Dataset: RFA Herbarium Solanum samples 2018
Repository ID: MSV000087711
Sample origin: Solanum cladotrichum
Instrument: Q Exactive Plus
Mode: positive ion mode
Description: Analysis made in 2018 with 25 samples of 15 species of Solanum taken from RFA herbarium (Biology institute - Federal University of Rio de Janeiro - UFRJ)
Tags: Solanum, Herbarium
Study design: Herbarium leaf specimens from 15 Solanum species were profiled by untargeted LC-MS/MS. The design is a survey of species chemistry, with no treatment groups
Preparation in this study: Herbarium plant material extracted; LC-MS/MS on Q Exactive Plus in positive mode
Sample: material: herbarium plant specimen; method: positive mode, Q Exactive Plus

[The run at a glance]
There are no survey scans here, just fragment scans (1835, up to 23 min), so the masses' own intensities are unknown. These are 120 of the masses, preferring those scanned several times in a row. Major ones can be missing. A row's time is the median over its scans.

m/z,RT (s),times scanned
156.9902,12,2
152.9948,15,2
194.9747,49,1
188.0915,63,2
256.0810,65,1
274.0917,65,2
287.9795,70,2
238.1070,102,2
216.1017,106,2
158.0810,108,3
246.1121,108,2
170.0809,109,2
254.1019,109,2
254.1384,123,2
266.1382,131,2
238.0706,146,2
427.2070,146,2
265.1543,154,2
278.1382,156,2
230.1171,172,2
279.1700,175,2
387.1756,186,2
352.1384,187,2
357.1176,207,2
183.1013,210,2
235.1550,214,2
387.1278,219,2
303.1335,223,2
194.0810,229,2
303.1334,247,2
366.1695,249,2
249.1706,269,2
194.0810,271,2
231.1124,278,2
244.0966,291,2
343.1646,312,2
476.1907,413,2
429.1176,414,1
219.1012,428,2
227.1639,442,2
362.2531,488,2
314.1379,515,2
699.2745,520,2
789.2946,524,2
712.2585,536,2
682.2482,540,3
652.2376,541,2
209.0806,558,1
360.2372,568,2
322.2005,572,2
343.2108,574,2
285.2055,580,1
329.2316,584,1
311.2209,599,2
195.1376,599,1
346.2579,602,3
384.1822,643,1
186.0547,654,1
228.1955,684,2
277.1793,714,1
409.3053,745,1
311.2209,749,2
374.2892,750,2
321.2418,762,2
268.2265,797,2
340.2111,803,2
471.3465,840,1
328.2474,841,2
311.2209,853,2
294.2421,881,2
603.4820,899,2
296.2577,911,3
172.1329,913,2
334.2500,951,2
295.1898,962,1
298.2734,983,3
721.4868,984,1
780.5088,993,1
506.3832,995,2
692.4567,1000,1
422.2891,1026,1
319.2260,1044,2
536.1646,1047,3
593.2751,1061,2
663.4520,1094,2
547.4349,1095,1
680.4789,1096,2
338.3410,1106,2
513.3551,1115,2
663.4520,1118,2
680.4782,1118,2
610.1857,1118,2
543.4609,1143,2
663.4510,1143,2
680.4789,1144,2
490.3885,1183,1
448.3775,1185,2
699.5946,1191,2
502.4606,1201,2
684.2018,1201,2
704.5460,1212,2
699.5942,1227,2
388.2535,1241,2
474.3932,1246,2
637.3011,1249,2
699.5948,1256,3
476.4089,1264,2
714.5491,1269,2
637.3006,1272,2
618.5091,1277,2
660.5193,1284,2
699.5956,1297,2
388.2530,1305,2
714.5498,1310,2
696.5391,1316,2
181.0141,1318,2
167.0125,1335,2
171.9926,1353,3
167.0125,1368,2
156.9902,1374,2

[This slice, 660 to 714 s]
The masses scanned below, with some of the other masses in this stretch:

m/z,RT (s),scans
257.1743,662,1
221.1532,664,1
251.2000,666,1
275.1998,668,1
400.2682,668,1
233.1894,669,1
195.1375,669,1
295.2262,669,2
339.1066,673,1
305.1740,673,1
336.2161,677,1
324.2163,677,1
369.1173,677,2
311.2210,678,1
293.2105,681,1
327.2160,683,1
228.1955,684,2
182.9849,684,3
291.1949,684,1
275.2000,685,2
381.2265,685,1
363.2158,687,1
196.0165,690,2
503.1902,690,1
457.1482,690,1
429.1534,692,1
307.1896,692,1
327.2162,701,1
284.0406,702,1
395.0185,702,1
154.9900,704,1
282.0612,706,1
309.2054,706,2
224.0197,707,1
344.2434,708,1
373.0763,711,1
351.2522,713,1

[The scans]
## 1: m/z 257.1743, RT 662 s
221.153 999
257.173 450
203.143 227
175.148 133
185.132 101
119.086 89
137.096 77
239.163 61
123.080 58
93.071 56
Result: Composition C14H25O4+; not identified further. Estimated probability 1.00.
Peak assignments: 119.086 C9H11+; 123.080 C8H11O+; 137.096 C9H13O+; 175.148 C13H19+; 185.132 C14H17+; 203.143 C14H19O+; 221.153 C14H21O2+; 239.163 C14H23O3+; 257.173 C14H25O4+ (precursor)

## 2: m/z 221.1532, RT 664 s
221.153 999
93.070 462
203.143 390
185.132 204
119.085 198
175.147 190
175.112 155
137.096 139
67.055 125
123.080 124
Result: Composition C14H21O2+; not identified further. Estimated probability 0.99.
Peak assignments: 67.055 C5H7+; 93.070 C7H9+; 119.085 C9H11+; 123.080 C8H11O+; 137.096 C9H13O+; 175.112 C12H15O+; 175.147 C13H19+; 185.132 C14H17+; 203.143 C14H19O+; 221.153 C14H21O2+ (precursor)

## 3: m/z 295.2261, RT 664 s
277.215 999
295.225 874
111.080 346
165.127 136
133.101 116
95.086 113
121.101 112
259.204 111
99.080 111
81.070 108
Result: Composition C18H31O3+; not identified further. Estimated probability 1.00.
Peak assignments: 81.070 C6H9+; 95.086 C7H11+; 99.080 C6H11O+; 111.080 C7H11O+; 121.101 C9H13+; 133.101 C10H13+; 165.127 C11H17O+; 259.204 C18H27O+; 277.215 C18H29O2+; 295.225 C18H31O3+ (precursor)

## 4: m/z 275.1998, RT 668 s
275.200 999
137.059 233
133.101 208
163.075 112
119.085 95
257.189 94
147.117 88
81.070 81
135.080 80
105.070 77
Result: Composition C18H27O2+; not identified further. Estimated probability 1.00. Likely class: Fatty Acyls.
Peak assignments: 81.070 C6H9+; 105.070 C8H9+; 119.085 C9H11+; 133.101 C10H13+; 135.080 C9H11O+; 137.059 C8H9O2+; 147.117 C11H15+; 163.075 C10H11O2+; 257.189 C18H25O+; 275.200 C18H27O2+ (precursor)

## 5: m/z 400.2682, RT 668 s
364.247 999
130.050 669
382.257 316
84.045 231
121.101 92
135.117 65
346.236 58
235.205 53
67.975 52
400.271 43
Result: Composition C21H38NO6+; not identified further. Estimated probability 0.99.
Chance of each structure for C21H37NO6 [M+H]+: O=C(O)C1CCC(=O)N1C(=O)CCCCCCCCCCCCCC(O)CO (in silico), p=0.04; CCCCCCC(O)C(O)CCCCCCCC(=O)N1C(=O)CCC1C(=O)O (in silico), p=0.04; O=C(O)C1CCC(=O)N1C(=O)CCCCCCCCC(O)CCCCCCO (in silico), p=0.03; other, p=0.89
Peak assignments: 84.045 C4H6NO+; 121.101 C9H13+; 130.050 C5H8NO3+; 135.117 C10H15+; 235.205 C16H27O+; 364.247 C21H34NO4+; 382.257 C21H36NO5+; 400.271 C21H38NO6+ (precursor)

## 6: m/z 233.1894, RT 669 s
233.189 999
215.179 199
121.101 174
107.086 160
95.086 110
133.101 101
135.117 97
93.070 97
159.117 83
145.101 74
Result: Composition C16H25O+; not identified further. Estimated probability 1.00.
Peak assignments: 93.070 C7H9+; 95.086 C7H11+; 107.086 C8H11+; 121.101 C9H13+; 133.101 C10H13+; 135.117 C10H15+; 145.101 C11H13+; 159.117 C12H15+; 215.179 C16H23+; 233.189 C16H25O+ (precursor)

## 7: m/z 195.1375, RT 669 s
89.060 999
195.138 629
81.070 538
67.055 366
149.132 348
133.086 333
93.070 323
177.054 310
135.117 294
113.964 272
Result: Composition C12H19O2+; not identified further. Estimated probability 1.00.
Peak assignments: 67.055 C5H7+; 81.070 C6H9+; 93.070 C7H9+; 135.117 C10H15+; 149.132 C11H17+; 195.138 C12H19O2+ (precursor)

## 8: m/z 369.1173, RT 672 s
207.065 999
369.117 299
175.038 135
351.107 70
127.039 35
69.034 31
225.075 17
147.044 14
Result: Composition C17H21O9+; not identified further. Estimated probability 1.00. Likely class: Cinnamic acids and derivatives.
Peak assignments: 175.038 C10H7O3+; 207.065 C11H11O4+; 351.107 C17H19O8+; 369.117 C17H21O9+ (precursor)

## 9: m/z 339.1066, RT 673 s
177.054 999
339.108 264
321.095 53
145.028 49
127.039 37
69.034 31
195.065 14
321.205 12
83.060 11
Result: Composition C16H19O8+; not identified further. Estimated probability 1.00. Likely class: Cinnamic acids and derivatives.
Peak assignments: 145.028 C9H5O2+; 177.054 C10H9O3+; 339.108 C16H19O8+ (precursor)

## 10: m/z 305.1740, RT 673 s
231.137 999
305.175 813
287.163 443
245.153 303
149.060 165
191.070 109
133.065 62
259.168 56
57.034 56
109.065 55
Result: Composition C18H25O4+; not identified further. Estimated probability 1.00.
Peak assignments: 57.034 C3H5O+; 109.065 C7H9O+; 133.065 C9H9O+; 149.060 C9H9O2+; 191.070 C11H11O3+; 231.137 C15H19O2+; 245.153 C16H21O2+; 259.168 C17H23O2+; 287.163 C18H23O3+; 305.175 C18H25O4+ (precursor)

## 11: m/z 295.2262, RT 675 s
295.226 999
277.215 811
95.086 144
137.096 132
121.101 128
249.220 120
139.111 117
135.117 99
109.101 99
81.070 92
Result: C18H31O3+; most likely C18H30O3 as [M+H]+. No structure assigned. Estimated probability 0.85.
Chance of each structure for C18H30O3 [M+H]+: 13-(3-oxocyclopenten-1-yl)tridecanoic acid, O=C(O)CCCCCCCCCCCCC1=CC(=O)CC1, p=0.08; CCCCCC1=C(CCCCCCCC(=O)O)CCC1=O (in silico), p=0.04; 8-((1R,5S)-2-oxo-5-pentylcyclopent-3-en-1-yl)octanoic acid, CCCCCC1C=CC(=O)C1CCCCCCCC(=O)O, p=0.04; other, p=0.84
Peak assignments: 81.070 C6H9+; 95.086 C7H11+; 109.101 C8H13+; 121.101 C9H13+; 135.117 C10H15+; 137.096 C9H13O+; 139.111 C9H15O+; 249.220 C17H29O+; 277.215 C18H29O2+; 295.226 C18H31O3+ (precursor)

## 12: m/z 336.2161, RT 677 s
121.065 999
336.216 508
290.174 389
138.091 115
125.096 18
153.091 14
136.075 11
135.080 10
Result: C19H30NO4+; most likely C19H29NO4 as [M+H]+. No structure assigned. Estimated probability 0.86.
Peak assignments: 121.065 C8H9O+; 138.091 C8H12NO+; 290.174 C17H24NO3+; 336.216 C19H30NO4+ (precursor)

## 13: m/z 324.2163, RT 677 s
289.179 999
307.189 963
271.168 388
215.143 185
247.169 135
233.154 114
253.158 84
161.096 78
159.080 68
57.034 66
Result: C18H30NO4+; most likely C18H26O4 as [M+NH4]+. No structure assigned. Estimated probability 0.93.
Peak assignments: 57.034 C3H5O+; 159.080 C11H11O+; 161.096 C11H13O+; 215.143 C15H19O+; 233.154 C15H21O2+; 247.169 C16H23O2+; 253.158 C18H21O+; 271.168 C18H23O2+; 289.179 C18H25O3+; 307.189 C18H27O4+

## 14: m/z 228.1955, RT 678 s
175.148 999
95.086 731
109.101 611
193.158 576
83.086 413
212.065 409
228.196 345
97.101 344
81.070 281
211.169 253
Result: Composition C13H26NO2+; not identified further. Estimated probability 1.00. Likely class: Fatty Acyls.
Peak assignments: 81.070 C6H9+; 83.086 C6H11+; 95.086 C7H11+; 97.101 C7H13+; 109.101 C8H13+; 175.148 C13H19+; 193.158 C13H21O+; 211.169 C13H23O2+; 228.196 C13H26NO2+ (precursor)

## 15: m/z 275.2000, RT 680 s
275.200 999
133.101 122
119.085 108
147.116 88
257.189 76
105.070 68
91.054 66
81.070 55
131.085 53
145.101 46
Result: Composition C18H27O2+; not identified further. Estimated probability 1.00. Likely class: Fatty Acyls. Possibly formed in the source.
Peak assignments: 81.070 C6H9+; 91.054 C7H7+; 105.070 C8H9+; 119.085 C9H11+; 131.085 C10H11+; 133.101 C10H13+; 145.101 C11H13+; 147.116 C11H15+; 257.189 C18H25O+; 275.200 C18H27O2+ (precursor)

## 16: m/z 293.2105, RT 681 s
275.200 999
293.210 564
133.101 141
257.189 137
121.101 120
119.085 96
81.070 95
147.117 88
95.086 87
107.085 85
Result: Composition C18H29O3+; not identified further. Estimated probability 1.00.
Peak assignments: 81.070 C6H9+; 95.086 C7H11+; 107.085 C8H11+; 119.085 C9H11+; 121.101 C9H13+; 133.101 C10H13+; 147.117 C11H15+; 257.189 C18H25O+; 275.200 C18H27O2+; 293.210 C18H29O3+ (precursor)

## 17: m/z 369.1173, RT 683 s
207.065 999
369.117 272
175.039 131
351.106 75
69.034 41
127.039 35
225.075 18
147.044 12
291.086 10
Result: Composition C17H21O9+; not identified further. Estimated probability 1.00. Likely class: Cinnamic acids and derivatives.
Peak assignments: 69.034 C4H5O+; 175.039 C10H7O3+; 207.065 C11H11O4+; 351.106 C17H19O8+; 369.117 C17H21O9+ (precursor)

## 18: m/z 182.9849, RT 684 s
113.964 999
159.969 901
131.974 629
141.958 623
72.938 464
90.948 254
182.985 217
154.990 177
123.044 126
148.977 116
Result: Reads as inorganic or metal-containing ion. Estimated probability 0.80.

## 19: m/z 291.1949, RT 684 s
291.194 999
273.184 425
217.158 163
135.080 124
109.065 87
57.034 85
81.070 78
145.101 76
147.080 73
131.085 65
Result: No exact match. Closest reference: FA 18:2;O3 ([M+H-2H2O]+ 293.2111), shifted by -2.0157 (-H2). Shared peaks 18, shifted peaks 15. Ion formula C18H27O3+. The formula is firmer than the structure.
Peak assignments: 81.070 C6H9+; 109.065 C7H9O+; 131.085 C10H11+; 135.080 C9H11O+; 145.101 C11H13+; 147.080 C10H11O+; 273.184 C18H25O2+; 291.194 C18H27O3+ (precursor)

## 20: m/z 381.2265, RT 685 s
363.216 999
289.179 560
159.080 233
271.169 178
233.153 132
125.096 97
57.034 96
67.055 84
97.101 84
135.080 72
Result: Tentatively the lipid MG 18:5;O2 (C21H32O6, [M+H]+). Estimated probability 0.59.
Peak assignments: 57.034 C3H5O+; 67.055 C5H7+; 97.101 C7H13+; 125.096 C8H13O+; 135.080 C9H11O+; 159.080 C11H11O+; 233.153 C15H21O2+; 271.169 C18H23O2+; 289.179 C18H25O3+; 363.216 C21H31O5+

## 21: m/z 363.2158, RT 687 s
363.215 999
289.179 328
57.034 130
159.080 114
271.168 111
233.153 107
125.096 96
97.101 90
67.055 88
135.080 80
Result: Comes out with scan 20, and together they fit one molecule, C21H32O6, as [M+H]+ there and [M+H-H2O]+ here. The ion is then C21H31O5+.
Peak assignments: 57.034 C3H5O+; 67.055 C5H7+; 97.101 C7H13+; 125.096 C8H13O+; 135.080 C9H11O+; 159.080 C11H11O+; 233.153 C15H21O2+; 271.168 C18H23O2+; 289.179 C18H25O3+; 363.215 C21H31O5+ (precursor)

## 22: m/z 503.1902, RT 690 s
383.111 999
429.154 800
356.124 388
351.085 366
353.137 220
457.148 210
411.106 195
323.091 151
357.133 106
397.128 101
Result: Ion formula probably C26H31O10+. Estimated probability 0.81.
Chance of each structure for C26H30O10 [M+H]+: CCOC(=O)C(=Cc1cc(OC)c(O)c(OC)c1)C(=Cc1cc(OC)c(O)c(OC)c1)C(=O)OCC, p=0.15; CCOC(=O)C=Cc1cc(OC)c(O)c(OC)c1C(=Cc1cc(OC)c(O)c(OC)c1)C(=O)OCC, p=0.03; other, p=0.82
Peak assignments: 323.091 C19H15O5+; 353.137 C21H21O5+; 356.124 C20H20O6+•; 357.133 C20H21O6+; 383.111 C21H19O7+; 397.128 C22H21O7+; 429.154 C23H25O8+; 457.148 C24H25O9+

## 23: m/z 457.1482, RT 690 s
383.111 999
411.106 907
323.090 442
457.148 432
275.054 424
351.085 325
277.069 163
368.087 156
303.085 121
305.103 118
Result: C24H25O9+; most likely C24H24O9 as [M+H]+. No structure assigned. Estimated probability 0.79.
Peak assignments: 275.054 C14H11O6+; 277.069 C14H13O6+; 303.085 C16H15O6+; 323.090 C19H15O5+; 351.085 C20H15O6+; 383.111 C21H19O7+; 411.106 C22H19O8+; 457.148 C24H25O9+ (precursor)

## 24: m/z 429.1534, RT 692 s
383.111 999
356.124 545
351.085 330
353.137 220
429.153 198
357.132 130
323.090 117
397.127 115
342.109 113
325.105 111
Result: Composition C23H25O8+; not identified further. Estimated probability 0.99.
Peak assignments: 323.090 C19H15O5+; 342.109 C19H18O6+•; 351.085 C20H15O6+; 353.137 C21H21O5+; 356.124 C20H20O6+•; 357.132 C20H21O6+; 383.111 C21H19O7+; 397.127 C22H21O7+; 429.153 C23H25O8+ (precursor)

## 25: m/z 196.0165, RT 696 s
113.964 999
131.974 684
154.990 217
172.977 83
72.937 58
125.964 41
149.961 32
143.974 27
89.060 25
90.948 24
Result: Reads as inorganic or metal-containing ion. Estimated probability 0.80.

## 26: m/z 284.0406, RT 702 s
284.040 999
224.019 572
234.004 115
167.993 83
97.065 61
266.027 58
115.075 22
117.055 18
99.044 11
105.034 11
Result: [M+H]+ of C12H13NO3S2, probably COC(=O)C(C)(O)CSc1nc2ccccc2s1. Estimated probability 0.77. Likely class: Benzothiazoles.
Chance of each structure for C12H13NO3S2 [M+H]+: COC(=O)C(C)(O)CSc1nc2ccccc2s1, p=0.77; other, p=0.23
Peak assignments: 97.065 C6H9O+; 167.993 C7H6NS2+ (piece *Sc1nc2ccccc2s1); 224.019 C10H10NOS2+ (piece *C(C)(O)CSc1nc2ccccc2s1); 234.004 C11H8NOS2+; 284.040 C12H14NO3S2+ (precursor)

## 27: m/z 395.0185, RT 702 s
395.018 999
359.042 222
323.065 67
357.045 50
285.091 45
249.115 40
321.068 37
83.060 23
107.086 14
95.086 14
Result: Mass differences fit HCl to 359.042. Fragments with one fitting formula: 107.086 C8H11+, 83.060 C4H7N2+.

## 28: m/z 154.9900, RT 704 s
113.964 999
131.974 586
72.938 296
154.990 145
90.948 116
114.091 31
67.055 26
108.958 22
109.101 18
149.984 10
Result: Reads as inorganic or metal-containing ion. Estimated probability 0.80.

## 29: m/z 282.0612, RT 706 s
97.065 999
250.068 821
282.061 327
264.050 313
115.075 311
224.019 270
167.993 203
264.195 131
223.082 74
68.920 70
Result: C13H16NO2S2+; most likely C13H15NO2S2 as [M+H]+. No structure assigned. Estimated probability 0.86. Likely class: Benzothiazoles. This scan alone may not settle the call.
Chance of each structure for C13H15NO2S2 [M+H]+: CC(=O)CC(O)CCSc1nc2ccccc2s1 (in silico), p=0.06; CC(=O)CC(C)(O)CSc1nc2ccccc2s1 (in silico), p=0.04; other, p=0.90
Peak assignments: 97.065 C6H9O+; 115.075 C6H11O2+; 167.993 C7H6NS2+; 224.019 C10H10NOS2+; 264.050 C13H14NOS2+; 282.061 C13H16NO2S2+ (precursor)

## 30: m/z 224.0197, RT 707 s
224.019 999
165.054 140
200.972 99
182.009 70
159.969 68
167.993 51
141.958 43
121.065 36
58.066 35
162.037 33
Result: Composition C10H10NOS2+; not identified further.

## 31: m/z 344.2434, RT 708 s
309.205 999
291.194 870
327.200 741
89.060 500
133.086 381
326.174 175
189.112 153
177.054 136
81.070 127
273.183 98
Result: Fragments with one fitting formula: 133.086 C6H13O3+, 89.060 C4H9O2+, 81.070 C6H9+.

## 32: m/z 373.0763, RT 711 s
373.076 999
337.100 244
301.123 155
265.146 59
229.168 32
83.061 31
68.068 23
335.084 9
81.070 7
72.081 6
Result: Mass differences fit HCl to 337.100. Fragments with one fitting formula: 83.061 C4H7N2+.

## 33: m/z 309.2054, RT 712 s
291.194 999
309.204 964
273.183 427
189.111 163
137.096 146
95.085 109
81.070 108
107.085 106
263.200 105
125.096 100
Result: Composition C18H29O4+; not identified further. Estimated probability 1.00.
Peak assignments: 81.070 C6H9+; 95.085 C7H11+; 107.085 C8H11+; 125.096 C8H13O+; 137.096 C9H13O+; 189.111 C9H17O4+; 263.200 C17H27O2+; 291.194 C18H27O3+; 309.204 C18H29O4+ (precursor)

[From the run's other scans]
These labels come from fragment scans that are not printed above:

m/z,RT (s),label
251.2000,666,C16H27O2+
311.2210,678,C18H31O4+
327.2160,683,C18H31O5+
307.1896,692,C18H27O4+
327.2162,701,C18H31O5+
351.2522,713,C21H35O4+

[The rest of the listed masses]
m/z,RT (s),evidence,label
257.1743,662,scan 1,C14H25O4+
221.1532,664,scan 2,C14H21O2+
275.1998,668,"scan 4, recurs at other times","C18H27O2+ (perhaps background, or a peak's tail)"
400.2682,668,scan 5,C21H38NO6+
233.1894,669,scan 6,C16H25O+
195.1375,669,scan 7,C12H19O2+
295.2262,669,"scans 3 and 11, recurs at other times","probably C18H30O3 [M+H]+ (perhaps background, or a peak's tail)"
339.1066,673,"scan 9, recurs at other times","C16H19O8+ (perhaps background, or a peak's tail)"
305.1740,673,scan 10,C18H25O4+
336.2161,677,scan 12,probably C19H29NO4 [M+H]+
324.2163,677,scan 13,probably C18H26O4 [M+NH4]+
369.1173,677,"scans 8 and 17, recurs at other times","C17H21O9+ (perhaps background, or a peak's tail)"
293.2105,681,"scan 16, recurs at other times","C18H29O3+ (perhaps background, or a peak's tail)"
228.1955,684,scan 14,C13H26NO2+
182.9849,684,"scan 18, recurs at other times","probably an inorganic or metal-containing ion (perhaps background, or a peak's tail)"
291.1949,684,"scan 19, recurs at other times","C18H27O3+ (perhaps background, or a peak's tail)"
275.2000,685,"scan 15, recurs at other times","C18H27O2+ (perhaps background, or a peak's tail)"
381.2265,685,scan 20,"tentatively MG 18:5;O2, C21H32O6 [M+H]+"
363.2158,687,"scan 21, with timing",probably [M+H-H2O]+ of the molecule that gives 381.2265 (tentatively MG 18:5;O2)
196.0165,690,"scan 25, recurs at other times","probably an inorganic or metal-containing ion (perhaps background, or a peak's tail)"
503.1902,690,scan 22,tentatively C26H31O10+
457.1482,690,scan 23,probably C24H24O9 [M+H]+
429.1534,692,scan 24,C23H25O8+
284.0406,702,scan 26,"likely COC(=O)C(C)(O)CSc1nc2ccccc2s1, C12H13NO3S2 [M+H]+"
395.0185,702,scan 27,no label
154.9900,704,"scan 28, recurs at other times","probably an inorganic or metal-containing ion (perhaps background, or a peak's tail)"
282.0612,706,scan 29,probably C13H15NO2S2 [M+H]+
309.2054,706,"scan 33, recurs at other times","C18H29O4+ (perhaps background, or a peak's tail)"
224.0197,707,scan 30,probably C10H10NOS2+
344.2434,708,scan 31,no label
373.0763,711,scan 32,no label

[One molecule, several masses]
- At 685 s, 2 masses probably come from one molecule, tentatively MG 18:5;O2 (C21H32O6): 381.2265 [M+H]+ and 363.2158 [M+H-H2O]+.